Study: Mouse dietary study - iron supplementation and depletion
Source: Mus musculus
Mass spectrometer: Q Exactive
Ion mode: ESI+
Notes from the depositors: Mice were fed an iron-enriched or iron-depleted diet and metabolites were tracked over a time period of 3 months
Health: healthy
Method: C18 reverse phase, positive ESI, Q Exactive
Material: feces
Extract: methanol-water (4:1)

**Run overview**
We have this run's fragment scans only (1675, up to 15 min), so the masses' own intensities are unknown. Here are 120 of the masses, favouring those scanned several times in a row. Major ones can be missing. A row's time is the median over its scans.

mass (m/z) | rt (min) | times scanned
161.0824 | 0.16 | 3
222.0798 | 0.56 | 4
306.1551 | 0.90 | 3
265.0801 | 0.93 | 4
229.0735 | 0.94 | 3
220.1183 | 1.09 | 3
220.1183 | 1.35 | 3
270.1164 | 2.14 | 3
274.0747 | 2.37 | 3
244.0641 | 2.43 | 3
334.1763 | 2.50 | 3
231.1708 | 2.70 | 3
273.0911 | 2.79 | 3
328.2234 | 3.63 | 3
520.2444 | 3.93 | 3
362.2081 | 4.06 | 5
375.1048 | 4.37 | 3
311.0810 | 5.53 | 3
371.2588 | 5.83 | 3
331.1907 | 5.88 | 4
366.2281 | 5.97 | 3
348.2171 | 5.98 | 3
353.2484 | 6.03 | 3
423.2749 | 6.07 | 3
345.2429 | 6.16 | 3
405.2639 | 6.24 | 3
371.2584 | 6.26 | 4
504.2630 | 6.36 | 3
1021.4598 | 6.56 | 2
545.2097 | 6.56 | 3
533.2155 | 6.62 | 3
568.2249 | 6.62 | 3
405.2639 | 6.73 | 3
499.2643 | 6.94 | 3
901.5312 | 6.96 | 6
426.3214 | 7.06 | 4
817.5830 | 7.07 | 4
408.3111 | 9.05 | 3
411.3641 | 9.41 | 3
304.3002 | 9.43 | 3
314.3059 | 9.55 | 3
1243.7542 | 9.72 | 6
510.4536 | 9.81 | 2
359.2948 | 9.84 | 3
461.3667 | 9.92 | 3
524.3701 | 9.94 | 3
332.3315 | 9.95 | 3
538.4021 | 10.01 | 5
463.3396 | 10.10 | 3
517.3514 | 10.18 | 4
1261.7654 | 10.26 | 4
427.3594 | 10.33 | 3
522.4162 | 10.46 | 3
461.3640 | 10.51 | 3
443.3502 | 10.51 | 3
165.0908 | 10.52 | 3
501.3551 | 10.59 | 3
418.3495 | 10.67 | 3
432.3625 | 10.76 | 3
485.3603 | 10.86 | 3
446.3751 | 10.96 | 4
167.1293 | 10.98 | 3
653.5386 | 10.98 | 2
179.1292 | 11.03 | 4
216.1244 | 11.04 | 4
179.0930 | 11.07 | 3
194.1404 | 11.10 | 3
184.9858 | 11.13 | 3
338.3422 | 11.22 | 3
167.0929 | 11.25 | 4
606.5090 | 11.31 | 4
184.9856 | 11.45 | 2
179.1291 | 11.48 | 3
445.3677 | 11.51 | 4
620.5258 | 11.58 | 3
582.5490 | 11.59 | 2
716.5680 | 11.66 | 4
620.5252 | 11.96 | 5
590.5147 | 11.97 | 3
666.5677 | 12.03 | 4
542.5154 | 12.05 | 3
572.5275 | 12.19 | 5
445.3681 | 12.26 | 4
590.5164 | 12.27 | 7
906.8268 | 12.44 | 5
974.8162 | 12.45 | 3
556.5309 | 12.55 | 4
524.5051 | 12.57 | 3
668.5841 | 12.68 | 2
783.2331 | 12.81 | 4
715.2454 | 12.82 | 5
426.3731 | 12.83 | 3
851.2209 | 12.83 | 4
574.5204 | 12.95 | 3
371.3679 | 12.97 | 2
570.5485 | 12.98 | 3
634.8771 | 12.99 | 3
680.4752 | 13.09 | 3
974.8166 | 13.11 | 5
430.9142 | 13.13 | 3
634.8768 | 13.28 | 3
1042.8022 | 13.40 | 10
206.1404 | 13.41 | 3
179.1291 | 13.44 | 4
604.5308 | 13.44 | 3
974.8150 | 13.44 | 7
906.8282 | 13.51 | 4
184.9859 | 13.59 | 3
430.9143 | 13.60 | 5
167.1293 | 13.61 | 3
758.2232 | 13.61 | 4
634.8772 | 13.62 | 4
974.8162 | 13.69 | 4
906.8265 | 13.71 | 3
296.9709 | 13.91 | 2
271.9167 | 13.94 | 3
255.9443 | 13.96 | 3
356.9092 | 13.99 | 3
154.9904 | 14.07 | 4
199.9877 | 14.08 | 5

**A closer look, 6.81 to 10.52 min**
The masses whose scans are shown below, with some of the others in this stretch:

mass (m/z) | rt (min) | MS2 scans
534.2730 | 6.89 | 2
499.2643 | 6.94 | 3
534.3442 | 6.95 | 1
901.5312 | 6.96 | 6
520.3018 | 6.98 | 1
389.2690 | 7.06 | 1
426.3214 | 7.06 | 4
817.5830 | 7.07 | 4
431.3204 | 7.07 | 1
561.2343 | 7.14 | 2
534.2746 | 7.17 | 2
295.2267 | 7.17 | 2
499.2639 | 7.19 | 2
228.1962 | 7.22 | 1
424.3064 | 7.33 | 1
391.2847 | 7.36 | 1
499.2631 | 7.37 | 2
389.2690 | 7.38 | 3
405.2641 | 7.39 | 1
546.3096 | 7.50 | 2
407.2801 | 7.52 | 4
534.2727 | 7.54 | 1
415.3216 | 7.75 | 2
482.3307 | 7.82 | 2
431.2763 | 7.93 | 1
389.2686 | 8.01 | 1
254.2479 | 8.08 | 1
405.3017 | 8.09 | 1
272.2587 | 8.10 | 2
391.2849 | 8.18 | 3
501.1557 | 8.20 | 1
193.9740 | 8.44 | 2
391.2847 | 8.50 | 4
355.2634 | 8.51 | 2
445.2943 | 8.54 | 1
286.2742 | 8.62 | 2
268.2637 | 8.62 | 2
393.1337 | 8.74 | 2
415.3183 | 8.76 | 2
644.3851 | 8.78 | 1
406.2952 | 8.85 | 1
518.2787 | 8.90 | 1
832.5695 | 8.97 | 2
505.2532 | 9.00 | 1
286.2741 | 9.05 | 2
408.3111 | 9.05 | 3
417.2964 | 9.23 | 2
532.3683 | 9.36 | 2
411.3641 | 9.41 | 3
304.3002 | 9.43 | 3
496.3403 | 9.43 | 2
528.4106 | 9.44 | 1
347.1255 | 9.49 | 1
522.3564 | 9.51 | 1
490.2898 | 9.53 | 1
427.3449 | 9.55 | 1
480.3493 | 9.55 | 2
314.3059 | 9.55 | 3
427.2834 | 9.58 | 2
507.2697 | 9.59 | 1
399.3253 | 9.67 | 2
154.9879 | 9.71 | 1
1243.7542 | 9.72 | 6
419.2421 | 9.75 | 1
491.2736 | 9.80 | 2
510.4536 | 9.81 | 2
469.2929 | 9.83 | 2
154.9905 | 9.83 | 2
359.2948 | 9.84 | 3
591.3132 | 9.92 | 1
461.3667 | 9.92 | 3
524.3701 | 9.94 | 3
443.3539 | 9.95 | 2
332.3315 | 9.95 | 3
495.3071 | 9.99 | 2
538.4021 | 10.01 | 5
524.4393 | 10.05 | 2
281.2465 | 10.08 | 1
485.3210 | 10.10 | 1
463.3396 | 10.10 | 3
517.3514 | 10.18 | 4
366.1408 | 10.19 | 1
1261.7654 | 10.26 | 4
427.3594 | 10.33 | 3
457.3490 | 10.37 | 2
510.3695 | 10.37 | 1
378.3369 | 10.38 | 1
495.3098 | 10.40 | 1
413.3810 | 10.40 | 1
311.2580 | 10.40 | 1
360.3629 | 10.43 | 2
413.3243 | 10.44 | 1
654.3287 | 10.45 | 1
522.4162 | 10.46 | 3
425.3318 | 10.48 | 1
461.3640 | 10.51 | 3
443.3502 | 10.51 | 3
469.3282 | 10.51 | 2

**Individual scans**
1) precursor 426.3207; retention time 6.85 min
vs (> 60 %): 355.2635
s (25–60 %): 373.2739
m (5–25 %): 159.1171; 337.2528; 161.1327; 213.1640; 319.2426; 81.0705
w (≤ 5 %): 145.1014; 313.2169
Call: Putatively cholic acid (C24H40O5, [M+NH4]+): CC(CCC(=O)O)C1CCC2C3C(O)CC4CC(O)CCC4(C)C3CC(O)C12C.
Peaks:
- 81.0705: C6H9+
- 145.1014: C11H13+
- 159.1171: C12H15+
- 161.1327: C12H17+
- 213.1640: C16H21+
- 313.2169: C21H29O2+
- 337.2528: C24H33O+
- 355.2635: C24H35O2+
- 373.2739: C24H37O3+ loss of 2 H2O + NH3

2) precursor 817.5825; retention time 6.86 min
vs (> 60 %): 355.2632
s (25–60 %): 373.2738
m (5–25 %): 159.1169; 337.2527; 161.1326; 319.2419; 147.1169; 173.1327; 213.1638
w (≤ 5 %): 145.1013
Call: Appears at about the same time as scan 1, and together they fit one molecule, C24H40O5, as [M+NH4]+ there and [2M+H]+ here. So this ion is probably C48H81O10+.
Peaks:
- 145.1013: C11H13+
- 147.1169: C11H15+
- 159.1169: C12H15+
- 161.1326: C12H17+
- 173.1327: C13H17+
- 213.1638: C16H21+
- 319.2419: C24H31+
- 337.2527: C24H33O+
- 355.2632: C24H35O2+
- 373.2738: C24H37O3+

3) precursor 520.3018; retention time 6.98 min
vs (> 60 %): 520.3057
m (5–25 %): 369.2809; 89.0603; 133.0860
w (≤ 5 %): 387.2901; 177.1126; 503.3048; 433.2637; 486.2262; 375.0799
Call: Low-mass fragments fit 89.0603 C4H9O2+. Often a marker: 89.0603 (polyethylene glycol unit); isomers are possible.

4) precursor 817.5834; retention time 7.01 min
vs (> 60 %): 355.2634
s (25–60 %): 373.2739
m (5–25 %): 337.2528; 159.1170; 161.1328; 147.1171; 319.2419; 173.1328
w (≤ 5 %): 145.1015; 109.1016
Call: Elutes with scan 1, and together they fit one molecule, C24H40O5, as [M+NH4]+ there and [2M+H]+ here. That would make the ion C48H81O10+.
Peaks:
- 109.1016: C8H13+
- 145.1015: C11H13+
- 147.1171: C11H15+
- 159.1170: C12H15+
- 161.1328: C12H17+
- 173.1328: C13H17+
- 319.2419: C24H31+
- 337.2528: C24H33O+
- 355.2634: C24H35O2+
- 373.2739: C24H37O3+

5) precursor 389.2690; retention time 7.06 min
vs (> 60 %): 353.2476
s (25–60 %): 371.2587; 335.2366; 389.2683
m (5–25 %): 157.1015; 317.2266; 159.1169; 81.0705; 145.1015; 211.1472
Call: Ion formula C24H37O4+; adduct and structure open. (p = 1.00).
Peaks:
- 81.0705: C6H9+
- 145.1015: C11H13+
- 157.1015: C12H13+
- 159.1169: C12H15+
- 317.2266: C24H29+
- 335.2366: C24H31O+ loss of 3 H2O
- 353.2476: C24H33O2+ loss of 2 H2O
- 371.2587: C24H35O3+ loss of H2O
- 389.2683: C24H37O4+ precursor

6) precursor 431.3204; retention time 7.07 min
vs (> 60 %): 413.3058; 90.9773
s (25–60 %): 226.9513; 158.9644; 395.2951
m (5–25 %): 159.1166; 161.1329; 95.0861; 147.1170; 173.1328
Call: Low-mass fragments fit 173.1328 C13H17+, 161.1329 C12H17+, 159.1166 C12H15+, 147.1170 C11H15+, 95.0861 C7H11+.

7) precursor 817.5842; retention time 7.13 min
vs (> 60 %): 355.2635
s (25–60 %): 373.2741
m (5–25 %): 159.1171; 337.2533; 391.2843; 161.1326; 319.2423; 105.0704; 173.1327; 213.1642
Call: This mass peaks at the same time as that of scan 1, and together they fit one molecule, C24H40O5, as [M+NH4]+ there and [2M+H]+ here. The ion is then C48H81O10+.
Peaks:
- 105.0704: C8H9+
- 159.1171: C12H15+
- 161.1326: C12H17+
- 173.1327: C13H17+
- 213.1642: C16H21+
- 319.2423: C24H31+
- 337.2533: C24H33O+
- 355.2635: C24H35O2+
- 373.2741: C24H37O3+
- 391.2843: C24H39O4+

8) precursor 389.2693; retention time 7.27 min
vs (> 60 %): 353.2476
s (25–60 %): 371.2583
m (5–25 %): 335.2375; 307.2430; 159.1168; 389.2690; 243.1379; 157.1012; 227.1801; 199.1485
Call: Ion formula C24H37O4+; adduct and structure open. Possibly formed in the source. (p = 1.00).
Peaks:
- 157.1012: C12H13+
- 159.1168: C12H15+
- 199.1485: C15H19+
- 227.1801: C17H23+
- 243.1379: C16H19O2+
- 307.2430: C23H31+
- 335.2375: C24H31O+ loss of 3 H2O
- 353.2476: C24H33O2+ loss of 2 H2O
- 371.2583: C24H35O3+ loss of H2O
- 389.2690: C24H37O4+ precursor

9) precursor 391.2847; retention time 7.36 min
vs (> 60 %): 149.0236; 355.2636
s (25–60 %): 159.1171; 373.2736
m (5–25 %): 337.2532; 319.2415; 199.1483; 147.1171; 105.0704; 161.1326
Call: Ion formula C24H39O4+; adduct and structure open. (p = 1.00). Likely class: Steroids and steroid derivatives.
Peaks:
- 105.0704: C8H9+
- 147.1171: C11H15+
- 149.0236: C8H5O3+
- 159.1171: C12H15+
- 161.1326: C12H17+
- 199.1483: C15H19+
- 319.2415: C24H31+
- 337.2532: C24H33O+ loss of 3 H2O
- 355.2636: C24H35O2+ loss of 2 H2O
- 373.2736: C24H37O3+ loss of H2O

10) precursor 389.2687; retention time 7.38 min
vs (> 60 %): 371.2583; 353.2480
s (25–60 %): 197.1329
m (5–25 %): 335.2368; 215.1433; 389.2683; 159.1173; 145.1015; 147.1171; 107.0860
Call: Ion formula C24H37O4+; adduct and structure open. Possibly formed in the source. (p = 1.00).
Peaks:
- 107.0860: C8H11+
- 145.1015: C11H13+
- 147.1171: C11H15+
- 159.1173: C12H15+
- 197.1329: C15H17+
- 215.1433: C15H19O+
- 335.2368: C24H31O+ loss of 3 H2O
- 353.2480: C24H33O2+ loss of 2 H2O
- 371.2583: C24H35O3+ loss of H2O
- 389.2683: C24H37O4+ precursor

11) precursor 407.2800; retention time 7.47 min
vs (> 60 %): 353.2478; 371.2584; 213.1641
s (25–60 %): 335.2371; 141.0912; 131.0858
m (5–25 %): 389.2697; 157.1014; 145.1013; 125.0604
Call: [M+H]+ of C24H38O5. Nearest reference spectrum 3-alpha-7-beta-12-keto, CC(CCC(=O)O)C1CCC2C3C(O)CC4CC(O)CCC4(C)C3CC(=O)C12C; the fit is partial, so an isomer is as likely.
Peaks:
- 131.0858: C10H11+
- 145.1013: C11H13+
- 157.1014: C12H13+
- 213.1641: C16H21+
- 335.2371: C24H31O+
- 353.2478: C24H33O2+ loss of 3 H2O
- 371.2584: C24H35O3+ loss of 2 H2O
- 389.2697: C24H37O4+ loss of H2O

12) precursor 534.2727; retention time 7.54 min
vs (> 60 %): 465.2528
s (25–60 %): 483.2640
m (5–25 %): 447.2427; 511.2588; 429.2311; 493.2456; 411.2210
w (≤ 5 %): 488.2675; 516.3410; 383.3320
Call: Candidate ion formulas, none certain: C32H37N3NaO3+ 0.12.

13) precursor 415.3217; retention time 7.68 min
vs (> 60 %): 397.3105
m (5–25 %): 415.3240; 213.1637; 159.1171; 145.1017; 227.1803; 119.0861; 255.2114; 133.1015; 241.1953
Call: Ion formula C27H43O3+; adduct and structure open. (p = 1.00).
Peaks:
- 119.0861: C9H11+
- 133.1015: C10H13+
- 145.1017: C11H13+
- 159.1171: C12H15+
- 213.1637: C16H21+
- 227.1803: C17H23+
- 241.1953: C18H25+
- 255.2114: C19H27+
- 397.3105: C27H41O2+ loss of H2O
- 415.3240: C27H43O3+ precursor

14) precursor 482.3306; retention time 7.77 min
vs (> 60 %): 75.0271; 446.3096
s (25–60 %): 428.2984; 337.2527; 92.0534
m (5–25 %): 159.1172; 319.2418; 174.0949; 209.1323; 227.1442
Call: Likely formula C27H47NO4S ([M+H]+, ion C27H48NO4S+). (p = 0.95).
Chance of each structure for C27H47NO4S [M+H]+:
- CSCCNC(=O)CCC(C)C1CCC2C3C(O)CC4CC(O)CCC4(C)C3CC(O)C12C 0.45
- CSCCNC(=O)CCC(C)C1CCC2C3C(O)C(O)C4CC(O)CCC4(C)C3CCC12C 0.14
- CSCCNC(=O)CCC(C)C1C(O)CC2C3C(O)CC4CC(O)CCC4(C)C3CCC21C (in silico) 0.03
- not listed 0.38
Peaks:
- 75.0271: C3H7S+
- 92.0534: C3H10NS+
- 159.1172: C12H15+
- 174.0949: C8H16NOS+
- 209.1323: C16H17+
- 227.1442: C16H19O+
- 319.2418: C24H31+
- 337.2527: C24H33O+
- 428.2984: C27H42NOS+ loss of 3 H2O
- 446.3096: C27H44NO2S+ loss of 2 H2O

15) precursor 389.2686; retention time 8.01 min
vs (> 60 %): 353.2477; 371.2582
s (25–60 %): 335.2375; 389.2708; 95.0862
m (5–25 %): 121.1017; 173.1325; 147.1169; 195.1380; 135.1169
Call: Ion formula C24H37O4+; adduct and structure open. (p = 1.00).
Peaks:
- 95.0862: C7H11+
- 121.1017: C9H13+
- 135.1169: C10H15+
- 147.1169: C11H15+
- 173.1325: C13H17+
- 195.1380: C12H19O2+
- 335.2375: C24H31O+ loss of 3 H2O
- 353.2477: C24H33O2+ loss of 2 H2O
- 371.2582: C24H35O3+ loss of H2O
- 389.2708: C24H37O4+ precursor

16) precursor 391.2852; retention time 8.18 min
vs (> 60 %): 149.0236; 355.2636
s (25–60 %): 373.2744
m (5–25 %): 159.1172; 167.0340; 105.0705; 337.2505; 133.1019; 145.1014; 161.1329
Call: Ion formula C24H39O4+; adduct and structure open. (p = 1.00). Likely class: Steroids and steroid derivatives.
Peaks:
- 105.0705: C8H9+
- 133.1019: C10H13+
- 145.1014: C11H13+
- 149.0236: C8H5O3+
- 159.1172: C12H15+
- 161.1329: C12H17+
- 167.0340: C8H7O4+
- 355.2636: C24H35O2+ loss of 2 H2O
- 373.2744: C24H37O3+ loss of H2O

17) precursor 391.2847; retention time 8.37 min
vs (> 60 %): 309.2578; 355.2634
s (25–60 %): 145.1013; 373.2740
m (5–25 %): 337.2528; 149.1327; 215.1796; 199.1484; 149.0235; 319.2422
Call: 12-Ketolithocholic acid, C24H38O4, [M+H]+, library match (level 2). SMILES CC(CCC(=O)O)C1CCC2C3CCC4CC(O)CCC4(C)C3CC(=O)C12C.
Peaks:
- 145.1013: C11H13+
- 149.1327: C11H17+
- 199.1484: C15H19+
- 215.1796: C16H23+
- 309.2578: C23H33+
- 319.2422: C24H31+
- 337.2528: C24H33O+ loss of 3 H2O
- 355.2634: C24H35O2+ loss of 2 H2O
- 373.2740: C24H37O3+ loss of H2O

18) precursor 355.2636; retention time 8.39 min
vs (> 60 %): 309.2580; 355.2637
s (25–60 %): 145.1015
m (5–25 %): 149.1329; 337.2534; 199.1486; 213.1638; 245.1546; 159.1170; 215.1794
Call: Ion formula C24H35O2+; adduct and structure open. Possibly formed in the source. (p = 1.00).
Peaks:
- 145.1015: C11H13+
- 149.1329: C11H17+
- 159.1170: C12H15+
- 199.1486: C15H19+
- 213.1638: C16H21+
- 215.1794: C16H23+
- 245.1546: C16H21O2+
- 309.2580: C23H33+ loss of CH2O2
- 337.2534: C24H33O+ loss of H2O
- 355.2637: C24H35O2+ precursor

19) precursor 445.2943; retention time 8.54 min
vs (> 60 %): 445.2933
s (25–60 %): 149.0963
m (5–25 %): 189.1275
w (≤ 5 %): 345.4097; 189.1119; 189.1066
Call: Candidate ion formulas, none certain: C27H41O5+ 0.69. The first would be C27H40O5 as [M+H]+. If C27H41O5+: fragments: 189.1275 C13H17O+, 189.1119 C9H17O4+, 149.0963 C10H13O+.

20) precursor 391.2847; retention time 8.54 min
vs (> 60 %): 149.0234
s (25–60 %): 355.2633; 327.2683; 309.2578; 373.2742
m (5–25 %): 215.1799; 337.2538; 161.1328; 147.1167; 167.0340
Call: [M+H]+ of C24H38O4. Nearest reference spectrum 12-Ketolithocholic acid, CC(CCC(=O)O)C1CCC2C3CCC4CC(O)CCC4(C)C3CC(=O)C12C; the fit is partial, so an isomer is as likely.
Peaks:
- 147.1167: C11H15+
- 149.0234: C8H5O3+
- 161.1328: C12H17+
- 167.0340: C8H7O4+
- 215.1799: C16H23+
- 309.2578: C23H33+
- 327.2683: C23H35O+ loss of CH2O2 + H2O
- 337.2538: C24H33O+ loss of 3 H2O
- 355.2633: C24H35O2+ loss of 2 H2O
- 373.2742: C24H37O3+ loss of H2O

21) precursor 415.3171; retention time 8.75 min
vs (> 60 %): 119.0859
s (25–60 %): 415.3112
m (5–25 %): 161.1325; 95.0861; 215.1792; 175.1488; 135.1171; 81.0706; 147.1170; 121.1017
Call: Formula only (level 4): C22H42N2O5, [M+H]+.
Peaks:
- 81.0706: C6H9+
- 95.0861: C7H11+
- 119.0859: C9H11+
- 121.1017: C9H13+
- 135.1171: C10H15+
- 147.1170: C11H15+
- 161.1325: C12H17+
- 175.1488: C13H19+
- 215.1792: C16H23+

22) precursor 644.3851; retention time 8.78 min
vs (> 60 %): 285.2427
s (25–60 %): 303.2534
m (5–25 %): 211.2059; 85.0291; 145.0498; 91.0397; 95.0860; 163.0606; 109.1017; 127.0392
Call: Best ion formula, uncertain: C29H58NO14+.
Peaks:
- 85.0291: C4H5O2+
- 91.0397: C3H7O3+
- 95.0860: C7H11+
- 109.1017: C8H13+
- 127.0392: C6H7O3+
- 145.0498: C6H9O4+
- 163.0606: C6H11O5+
- 211.2059: C14H27O+
- 285.2427: C17H33O3+
- 303.2534: C17H35O4+

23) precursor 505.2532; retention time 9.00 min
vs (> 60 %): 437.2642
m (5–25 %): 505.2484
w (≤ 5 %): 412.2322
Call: Candidate ion formulas, none certain: C24H38N2NaO8+ 0.09.

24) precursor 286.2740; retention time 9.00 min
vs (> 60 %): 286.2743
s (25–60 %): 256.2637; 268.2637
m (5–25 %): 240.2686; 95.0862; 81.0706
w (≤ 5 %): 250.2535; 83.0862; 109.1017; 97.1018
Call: Ion formula C17H36NO2+; adduct and structure open. (p = 1.00).
Peaks:
- 81.0706: C6H9+
- 83.0862: C6H11+
- 95.0862: C7H11+
- 97.1018: C7H13+
- 109.1017: C8H13+
- 240.2686: C16H34N+ loss of CH2O2
- 250.2535: C17H32N+ loss of 2 H2O
- 256.2637: C16H34NO+ loss of CH2O
- 268.2637: C17H34NO+ loss of H2O
- 286.2743: C17H36NO2+ precursor

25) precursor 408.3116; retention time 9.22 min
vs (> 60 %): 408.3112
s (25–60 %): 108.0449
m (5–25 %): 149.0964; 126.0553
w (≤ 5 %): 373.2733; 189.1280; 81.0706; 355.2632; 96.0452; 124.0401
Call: Ion formula C24H42NO4+; adduct and structure open. (p = 0.95).
Peaks:
- 108.0449: C6H6NO+
- 126.0553: C6H8NO2+
- 149.0964: C10H13O+
- 408.3112: C24H42NO4+ precursor

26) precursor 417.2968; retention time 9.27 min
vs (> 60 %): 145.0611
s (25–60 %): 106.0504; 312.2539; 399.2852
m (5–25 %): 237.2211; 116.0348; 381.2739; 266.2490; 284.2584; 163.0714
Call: Likely formula C21H40N2O6 ([M+H]+, ion C21H41N2O6+). (p = 0.98). Likely class: Carboxylic acids and derivatives.
Chance of each structure for C21H40N2O6 [M+H]+:
- CCCCCCCCCCCCCC(O)CC(=O)NCC(=O)NC(CO)C(=O)O (in silico) 0.15
- CC(C)CCCCCCCCCCC(O)CC(=O)NCC(=O)NC(CO)C(=O)O (in silico) 0.06
- not listed 0.79
Peaks:
- 106.0504: C3H8NO3+
- 116.0348: C4H6NO3+
- 145.0611: C5H9N2O3+
- 163.0714: C5H11N2O4+
- 237.2211: C16H29O+
- 266.2490: C17H32NO+
- 284.2584: C17H34NO2+
- 312.2539: C18H34NO3+
- 399.2852: C21H39N2O5+ loss of H2O

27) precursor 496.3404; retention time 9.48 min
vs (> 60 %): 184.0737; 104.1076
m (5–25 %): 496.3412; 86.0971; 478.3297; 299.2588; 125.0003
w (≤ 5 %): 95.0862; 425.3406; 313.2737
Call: [M+H]+ of LPC 16:0, C24H50NO7P (rule-based lipid annotation). The spectrum gives chain length, not branching or attachment site.
Peaks:
- 86.0971: C5H12N+
- 104.1076: C5H14NO+
- 125.0003: C2H6O4P+
- 184.0737: C5H15NO4P+
- 299.2588: C18H35O3+
- 478.3297: C24H49NO6P+ loss of H2O
- 496.3412: C24H51NO7P+ precursor

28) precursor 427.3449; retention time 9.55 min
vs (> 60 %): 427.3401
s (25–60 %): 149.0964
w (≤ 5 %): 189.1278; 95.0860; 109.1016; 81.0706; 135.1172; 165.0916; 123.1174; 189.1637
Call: Candidate ion formulas, none certain: C24H48N2O2P+ 0.10. Low-mass fragments fit 149.0964 C10H13O+, 135.1172 C10H15+, 109.1016 C8H13+, 95.0860 C7H11+, 81.0706 C6H9+.

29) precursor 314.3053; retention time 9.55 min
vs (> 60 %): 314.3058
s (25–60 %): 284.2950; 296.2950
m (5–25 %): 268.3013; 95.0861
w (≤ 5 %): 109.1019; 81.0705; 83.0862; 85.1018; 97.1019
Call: Ion formula C19H40NO2+; adduct and structure open. (p = 1.00).
Chance of each structure for C19H39NO2 [M+H]+:
- 2-amino-1-hydroxynonadecan-3-one, CCCCCCCCCCCCCCCCC(=O)C(N)CO 0.21
- not listed 0.79
Peaks:
- 81.0705: C6H9+
- 83.0862: C6H11+
- 85.1018: C6H13+
- 95.0861: C7H11+
- 97.1019: C7H13+
- 109.1019: C8H13+
- 268.3013: C18H38N+ loss of CH2O2
- 284.2950: C18H38NO+ loss of CH2O
- 296.2950: C19H38NO+ loss of H2O
- 314.3058: C19H40NO2+ precursor

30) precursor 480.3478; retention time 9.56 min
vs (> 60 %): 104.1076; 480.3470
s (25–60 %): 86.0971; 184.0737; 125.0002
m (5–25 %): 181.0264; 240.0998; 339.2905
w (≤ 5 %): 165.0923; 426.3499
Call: [M+H]+ of LPC O-16:1, C24H50NO6P; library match, given at the level the spectrum supports. The chain is known only by its carbons and double bonds.
Peaks:
- 86.0971: C5H12N+
- 104.1076: C5H14NO+
- 125.0002: C2H6O4P+
- 165.0923: C10H13O2+
- 181.0264: C5H10O5P+
- 184.0737: C5H15NO4P+
- 240.0998: C8H19NO5P+
- 480.3470: C24H51NO6P+ precursor

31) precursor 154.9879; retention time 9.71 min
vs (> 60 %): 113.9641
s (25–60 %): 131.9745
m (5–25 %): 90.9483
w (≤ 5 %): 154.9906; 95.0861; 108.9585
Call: Likely inorganic or metal-containing ion. (p = 0.80)

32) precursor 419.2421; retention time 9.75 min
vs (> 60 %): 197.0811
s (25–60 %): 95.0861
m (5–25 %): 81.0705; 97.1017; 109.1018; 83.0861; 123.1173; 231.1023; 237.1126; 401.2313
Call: Likely formula C24H34O6 ([M+H]+, ion C24H35O6+). (p = 0.83). Likely class: Prenol lipids.
Chance of each structure for C24H34O6 [M+H]+:
- COC1=C(OC)C(=O)C(CC=C(C)CCC=C(C)CCCC(C)C(=O)O)=C(C)C1=O (in silico) 0.11
- not listed 0.89
Peaks:
- 81.0705: C6H9+
- 83.0861: C6H11+
- 95.0861: C7H11+
- 97.1017: C7H13+
- 109.1018: C8H13+
- 123.1173: C9H15+
- 197.0811: C10H13O4+
- 231.1023: C14H15O3+
- 237.1126: C13H17O4+

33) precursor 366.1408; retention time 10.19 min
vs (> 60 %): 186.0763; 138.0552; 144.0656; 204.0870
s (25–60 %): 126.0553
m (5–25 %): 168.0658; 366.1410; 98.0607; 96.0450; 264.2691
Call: Ion formula C14H24NO10+; adduct and structure open. (p = 1.00).
Peaks:
- 96.0450: C5H6NO+
- 98.0607: C5H8NO+
- 126.0553: C6H8NO2+
- 138.0552: C7H8NO2+
- 144.0656: C6H10NO3+
- 168.0658: C8H10NO3+
- 186.0763: C8H12NO4+
- 204.0870: C8H14NO5+
- 366.1410: C14H24NO10+ precursor

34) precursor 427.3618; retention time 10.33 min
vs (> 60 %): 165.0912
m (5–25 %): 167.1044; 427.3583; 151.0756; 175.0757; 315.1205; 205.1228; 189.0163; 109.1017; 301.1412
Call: Low-mass fragments fit 109.1017 C8H13+.

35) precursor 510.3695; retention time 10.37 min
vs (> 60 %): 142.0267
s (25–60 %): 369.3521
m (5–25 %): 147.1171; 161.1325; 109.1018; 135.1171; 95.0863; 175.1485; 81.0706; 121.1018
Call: C29H52NO4P, [M+H]+, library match (level 2). SMILES CC(C)CCCC(C)C1CCC2C3CC=C4CC(OP(=O)(O)OCCN)CCC4(C)C3CCC12C.
Peaks:
- 81.0706: C6H9+
- 95.0863: C7H11+
- 109.1018: C8H13+
- 121.1018: C9H13+
- 135.1171: C10H15+
- 142.0267: C2H9NO4P+
- 147.1171: C11H15+
- 161.1325: C12H17+
- 175.1485: C13H19+
- 369.3521: C27H45+ (*C1CCC2(C)C(=CCC3C2CCC2(C)C(C(C)CCCC(C)C)CCC32)C1)

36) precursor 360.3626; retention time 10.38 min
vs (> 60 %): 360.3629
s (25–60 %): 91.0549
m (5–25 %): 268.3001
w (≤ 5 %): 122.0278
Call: Ion formula C25H46N+; adduct and structure open. (p = 1.00). Likely class: Benzene and substituted derivatives.
Peaks:
- 91.0549: C7H7+
- 268.3001: C18H38N+ loss of C7H8
- 360.3629: C25H46N+ precursor

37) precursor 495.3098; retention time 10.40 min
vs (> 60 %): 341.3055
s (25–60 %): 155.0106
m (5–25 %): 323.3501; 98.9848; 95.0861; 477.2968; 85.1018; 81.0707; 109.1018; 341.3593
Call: Ion formula C24H48O8P+; adduct and structure open. (p = 0.93). Likely class: Glycerophospholipids.
Peaks:
- 81.0707: C6H9+
- 85.1018: C6H13+
- 95.0861: C7H11+
- 98.9848: H4O4P+
- 109.1018: C8H13+
- 155.0106: C3H8O5P+
- 341.3055: C21H41O3+
- 477.2968: C24H46O7P+ loss of H2O

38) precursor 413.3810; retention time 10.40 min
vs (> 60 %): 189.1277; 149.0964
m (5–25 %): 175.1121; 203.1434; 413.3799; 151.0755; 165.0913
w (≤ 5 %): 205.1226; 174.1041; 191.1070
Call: [M+H-H2O]+ of C29H50O2: alpha-Tocopherol, Cc1c(C)c2c(c(C)c1O)CCC(C)(CCCC(C)CCCC(C)CCCC(C)C)O2, or an isomer much like it. (p = 0.92).
Peaks:
- 149.0964: C10H13O+
- 175.1121: C12H15O+
- 189.1277: C13H17O+
- 203.1434: C14H19O+
- 413.3799: C29H49O+ precursor

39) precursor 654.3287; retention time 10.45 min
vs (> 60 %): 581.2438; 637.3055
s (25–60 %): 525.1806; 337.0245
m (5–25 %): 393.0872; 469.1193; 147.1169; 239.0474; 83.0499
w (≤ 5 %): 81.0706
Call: Tentatively CC(C)(C)c1ccc(OP2(=O)OCC3(CO2)COP(=O)(Oc2ccc(C(C)(C)C)cc2C(C)(C)C)OC3)c(C(C)(C)C)c1 (C33H50O8P2, [M+NH4]+). (p = 0.66). Likely class: Organic phosphoric acids and derivatives.
Chance of each structure for C33H50O8P2 [M+NH4]+:
- CC(C)(C)c1ccc(OP2(=O)OCC3(CO2)COP(=O)(Oc2ccc(C(C)(C)C)cc2C(C)(C)C)OC3)c(C(C)(C)C)c1 0.66
- not listed 0.34
Peaks:
- 83.0499: C5H7O+
- 147.1169: C11H15+
- 239.0474: C11H12O4P+
- 337.0245: C11H15O8P2+
- 393.0872: C15H23O8P2+
- 469.1193: C21H27O8P2+
- 525.1806: C25H35O8P2+
- 581.2438: C29H43O8P2+ loss of C4H11N
- 637.3055: C33H51O8P2+ loss of NH3

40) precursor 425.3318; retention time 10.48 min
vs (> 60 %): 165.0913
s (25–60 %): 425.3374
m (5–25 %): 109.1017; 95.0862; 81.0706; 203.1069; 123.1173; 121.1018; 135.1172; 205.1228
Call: Low-mass fragments fit 135.1172 C10H15+, 123.1173 C9H15+, 121.1018 C9H13+, 109.1017 C8H13+, 95.0862 C7H11+, 81.0706 C6H9+.

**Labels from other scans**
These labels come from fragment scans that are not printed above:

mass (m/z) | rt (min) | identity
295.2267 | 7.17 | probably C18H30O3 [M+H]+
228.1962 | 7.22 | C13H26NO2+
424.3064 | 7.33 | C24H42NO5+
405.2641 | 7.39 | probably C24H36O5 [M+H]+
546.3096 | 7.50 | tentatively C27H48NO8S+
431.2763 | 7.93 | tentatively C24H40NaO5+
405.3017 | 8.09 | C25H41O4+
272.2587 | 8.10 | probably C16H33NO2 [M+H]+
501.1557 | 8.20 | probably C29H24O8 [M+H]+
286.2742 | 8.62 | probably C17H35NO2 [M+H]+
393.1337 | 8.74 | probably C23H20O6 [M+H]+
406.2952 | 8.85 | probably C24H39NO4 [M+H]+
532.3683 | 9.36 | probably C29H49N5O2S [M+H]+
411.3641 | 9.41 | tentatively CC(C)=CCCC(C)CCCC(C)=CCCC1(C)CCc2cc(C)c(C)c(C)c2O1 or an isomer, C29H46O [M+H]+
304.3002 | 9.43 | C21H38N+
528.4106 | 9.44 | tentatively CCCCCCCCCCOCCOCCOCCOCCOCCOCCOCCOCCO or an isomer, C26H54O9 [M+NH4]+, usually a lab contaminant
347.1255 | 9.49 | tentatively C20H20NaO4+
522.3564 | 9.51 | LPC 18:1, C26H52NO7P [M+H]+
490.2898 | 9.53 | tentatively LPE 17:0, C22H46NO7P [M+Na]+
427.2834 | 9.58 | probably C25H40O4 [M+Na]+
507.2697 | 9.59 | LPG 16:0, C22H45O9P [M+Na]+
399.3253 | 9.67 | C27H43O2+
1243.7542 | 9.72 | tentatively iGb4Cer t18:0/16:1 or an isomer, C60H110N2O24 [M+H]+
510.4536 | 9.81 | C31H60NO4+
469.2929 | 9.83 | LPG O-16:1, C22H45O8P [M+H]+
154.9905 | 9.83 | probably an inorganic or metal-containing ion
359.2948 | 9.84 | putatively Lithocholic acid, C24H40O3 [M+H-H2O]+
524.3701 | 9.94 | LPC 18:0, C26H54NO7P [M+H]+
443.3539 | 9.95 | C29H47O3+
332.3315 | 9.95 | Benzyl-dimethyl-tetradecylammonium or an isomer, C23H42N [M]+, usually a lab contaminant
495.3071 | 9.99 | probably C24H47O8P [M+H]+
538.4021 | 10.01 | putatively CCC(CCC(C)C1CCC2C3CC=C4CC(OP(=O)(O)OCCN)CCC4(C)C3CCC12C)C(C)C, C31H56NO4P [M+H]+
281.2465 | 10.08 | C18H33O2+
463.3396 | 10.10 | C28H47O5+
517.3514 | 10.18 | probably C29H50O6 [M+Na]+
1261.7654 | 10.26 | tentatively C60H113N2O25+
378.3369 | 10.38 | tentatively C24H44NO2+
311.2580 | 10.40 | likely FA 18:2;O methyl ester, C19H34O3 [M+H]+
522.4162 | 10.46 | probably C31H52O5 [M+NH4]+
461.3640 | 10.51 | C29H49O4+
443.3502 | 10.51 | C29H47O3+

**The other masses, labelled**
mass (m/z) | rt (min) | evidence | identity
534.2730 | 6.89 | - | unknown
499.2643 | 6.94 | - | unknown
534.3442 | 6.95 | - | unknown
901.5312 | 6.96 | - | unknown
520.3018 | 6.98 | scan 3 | unknown
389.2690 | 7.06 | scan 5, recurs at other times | C24H37O4+ (perhaps background, or a peak's tail)
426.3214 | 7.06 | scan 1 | putatively cholic acid, C24H40O5 [M+NH4]+
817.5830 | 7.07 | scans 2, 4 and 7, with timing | probably [2M+H]+ of the molecule that gives 426.3214 (putatively cholic acid)
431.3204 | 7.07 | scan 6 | unknown
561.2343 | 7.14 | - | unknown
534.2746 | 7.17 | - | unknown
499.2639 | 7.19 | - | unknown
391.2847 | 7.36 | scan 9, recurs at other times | C24H39O4+ (perhaps background, or a peak's tail)
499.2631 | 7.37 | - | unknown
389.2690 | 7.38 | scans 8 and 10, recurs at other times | C24H37O4+ (perhaps background, or a peak's tail)
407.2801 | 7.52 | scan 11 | tentatively 3-alpha-7-beta-12-keto or an isomer, C24H38O5 [M+H]+
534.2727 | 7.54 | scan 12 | unknown
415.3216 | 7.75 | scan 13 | C27H43O3+
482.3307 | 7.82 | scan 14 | probably C27H47NO4S [M+H]+
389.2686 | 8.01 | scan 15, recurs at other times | C24H37O4+ (perhaps background, or a peak's tail)
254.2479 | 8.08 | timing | probably [M+H-H2O]+ of the molecule that gives 272.2587 (C16H33NO2)
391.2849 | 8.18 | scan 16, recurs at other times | C24H39O4+ (perhaps background, or a peak's tail)
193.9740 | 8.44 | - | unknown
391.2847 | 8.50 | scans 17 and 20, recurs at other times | putatively 12-Ketolithocholic acid, C24H38O4 [M+H]+ (perhaps background, or a peak's tail)
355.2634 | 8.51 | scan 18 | C24H35O2+
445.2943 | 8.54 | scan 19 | unknown
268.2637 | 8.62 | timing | probably [M+H-H2O]+ of the molecule that gives 286.2742 (C17H35NO2)
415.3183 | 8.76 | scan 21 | probably C22H42N2O5 [M+H]+
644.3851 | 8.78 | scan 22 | tentatively C29H58NO14+
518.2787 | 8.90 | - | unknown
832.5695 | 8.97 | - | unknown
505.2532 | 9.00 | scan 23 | unknown
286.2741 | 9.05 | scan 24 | C17H36NO2+
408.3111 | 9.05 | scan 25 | C24H42NO4+
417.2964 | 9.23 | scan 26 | probably C21H40N2O6 [M+H]+
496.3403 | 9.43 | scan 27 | LPC 16:0, C24H50NO7P [M+H]+
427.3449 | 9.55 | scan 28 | unknown
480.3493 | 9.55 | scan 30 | putatively LPC O-16:1, C24H50NO6P [M+H]+
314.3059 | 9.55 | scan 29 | C19H40NO2+
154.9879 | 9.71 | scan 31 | probably an inorganic or metal-containing ion
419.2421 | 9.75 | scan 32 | probably C24H34O6 [M+H]+
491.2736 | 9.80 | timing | probably [M+Na]+ of the molecule that gives 469.2929 (LPG O-16:1)
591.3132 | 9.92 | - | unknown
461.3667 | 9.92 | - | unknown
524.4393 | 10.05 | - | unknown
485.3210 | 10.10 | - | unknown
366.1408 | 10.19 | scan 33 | C14H24NO10+
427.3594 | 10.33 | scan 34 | unknown
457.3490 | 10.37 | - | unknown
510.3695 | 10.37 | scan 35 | putatively CC(C)CCCC(C)C1CCC2C3CC=C4CC(OP(=O)(O)OCCN)CCC4(C)C3CCC12C, C29H52NO4P [M+H]+
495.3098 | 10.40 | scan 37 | C24H48O8P+
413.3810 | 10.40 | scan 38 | alpha-Tocopherol or an isomer, C29H50O2 [M+H-H2O]+
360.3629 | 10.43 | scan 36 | C25H46N+
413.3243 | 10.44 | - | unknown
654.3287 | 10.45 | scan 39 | tentatively CC(C)(C)c1ccc(OP2(=O)OCC3(CO2)COP(=O)(Oc2ccc(C(C)(C)C)cc2C(C)(C)C)OC3)c(C(C)(C)C)c1, C33H50O8P2 [M+NH4]+, usually a lab contaminant
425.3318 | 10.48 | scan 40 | unknown
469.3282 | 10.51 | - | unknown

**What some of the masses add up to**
- At 7.06 min, 2 masses probably come from one molecule, putatively cholic acid (C24H40O5): 426.3214 [M+NH4]+ and 817.5830 [2M+H]+.
- At 8.10 min, 2 masses probably come from one molecule, C16H33NO2: 272.2587 [M+H]+ and 254.2479 [M+H-H2O]+.
- At 8.62 min, 2 masses probably come from one molecule, C17H35NO2: 286.2742 [M+H]+ and 268.2637 [M+H-H2O]+.
- At 9.83 min, 2 masses probably come from one molecule, LPG O-16:1 (C22H45O8P): 469.2929 [M+H]+ and 491.2736 [M+Na]+.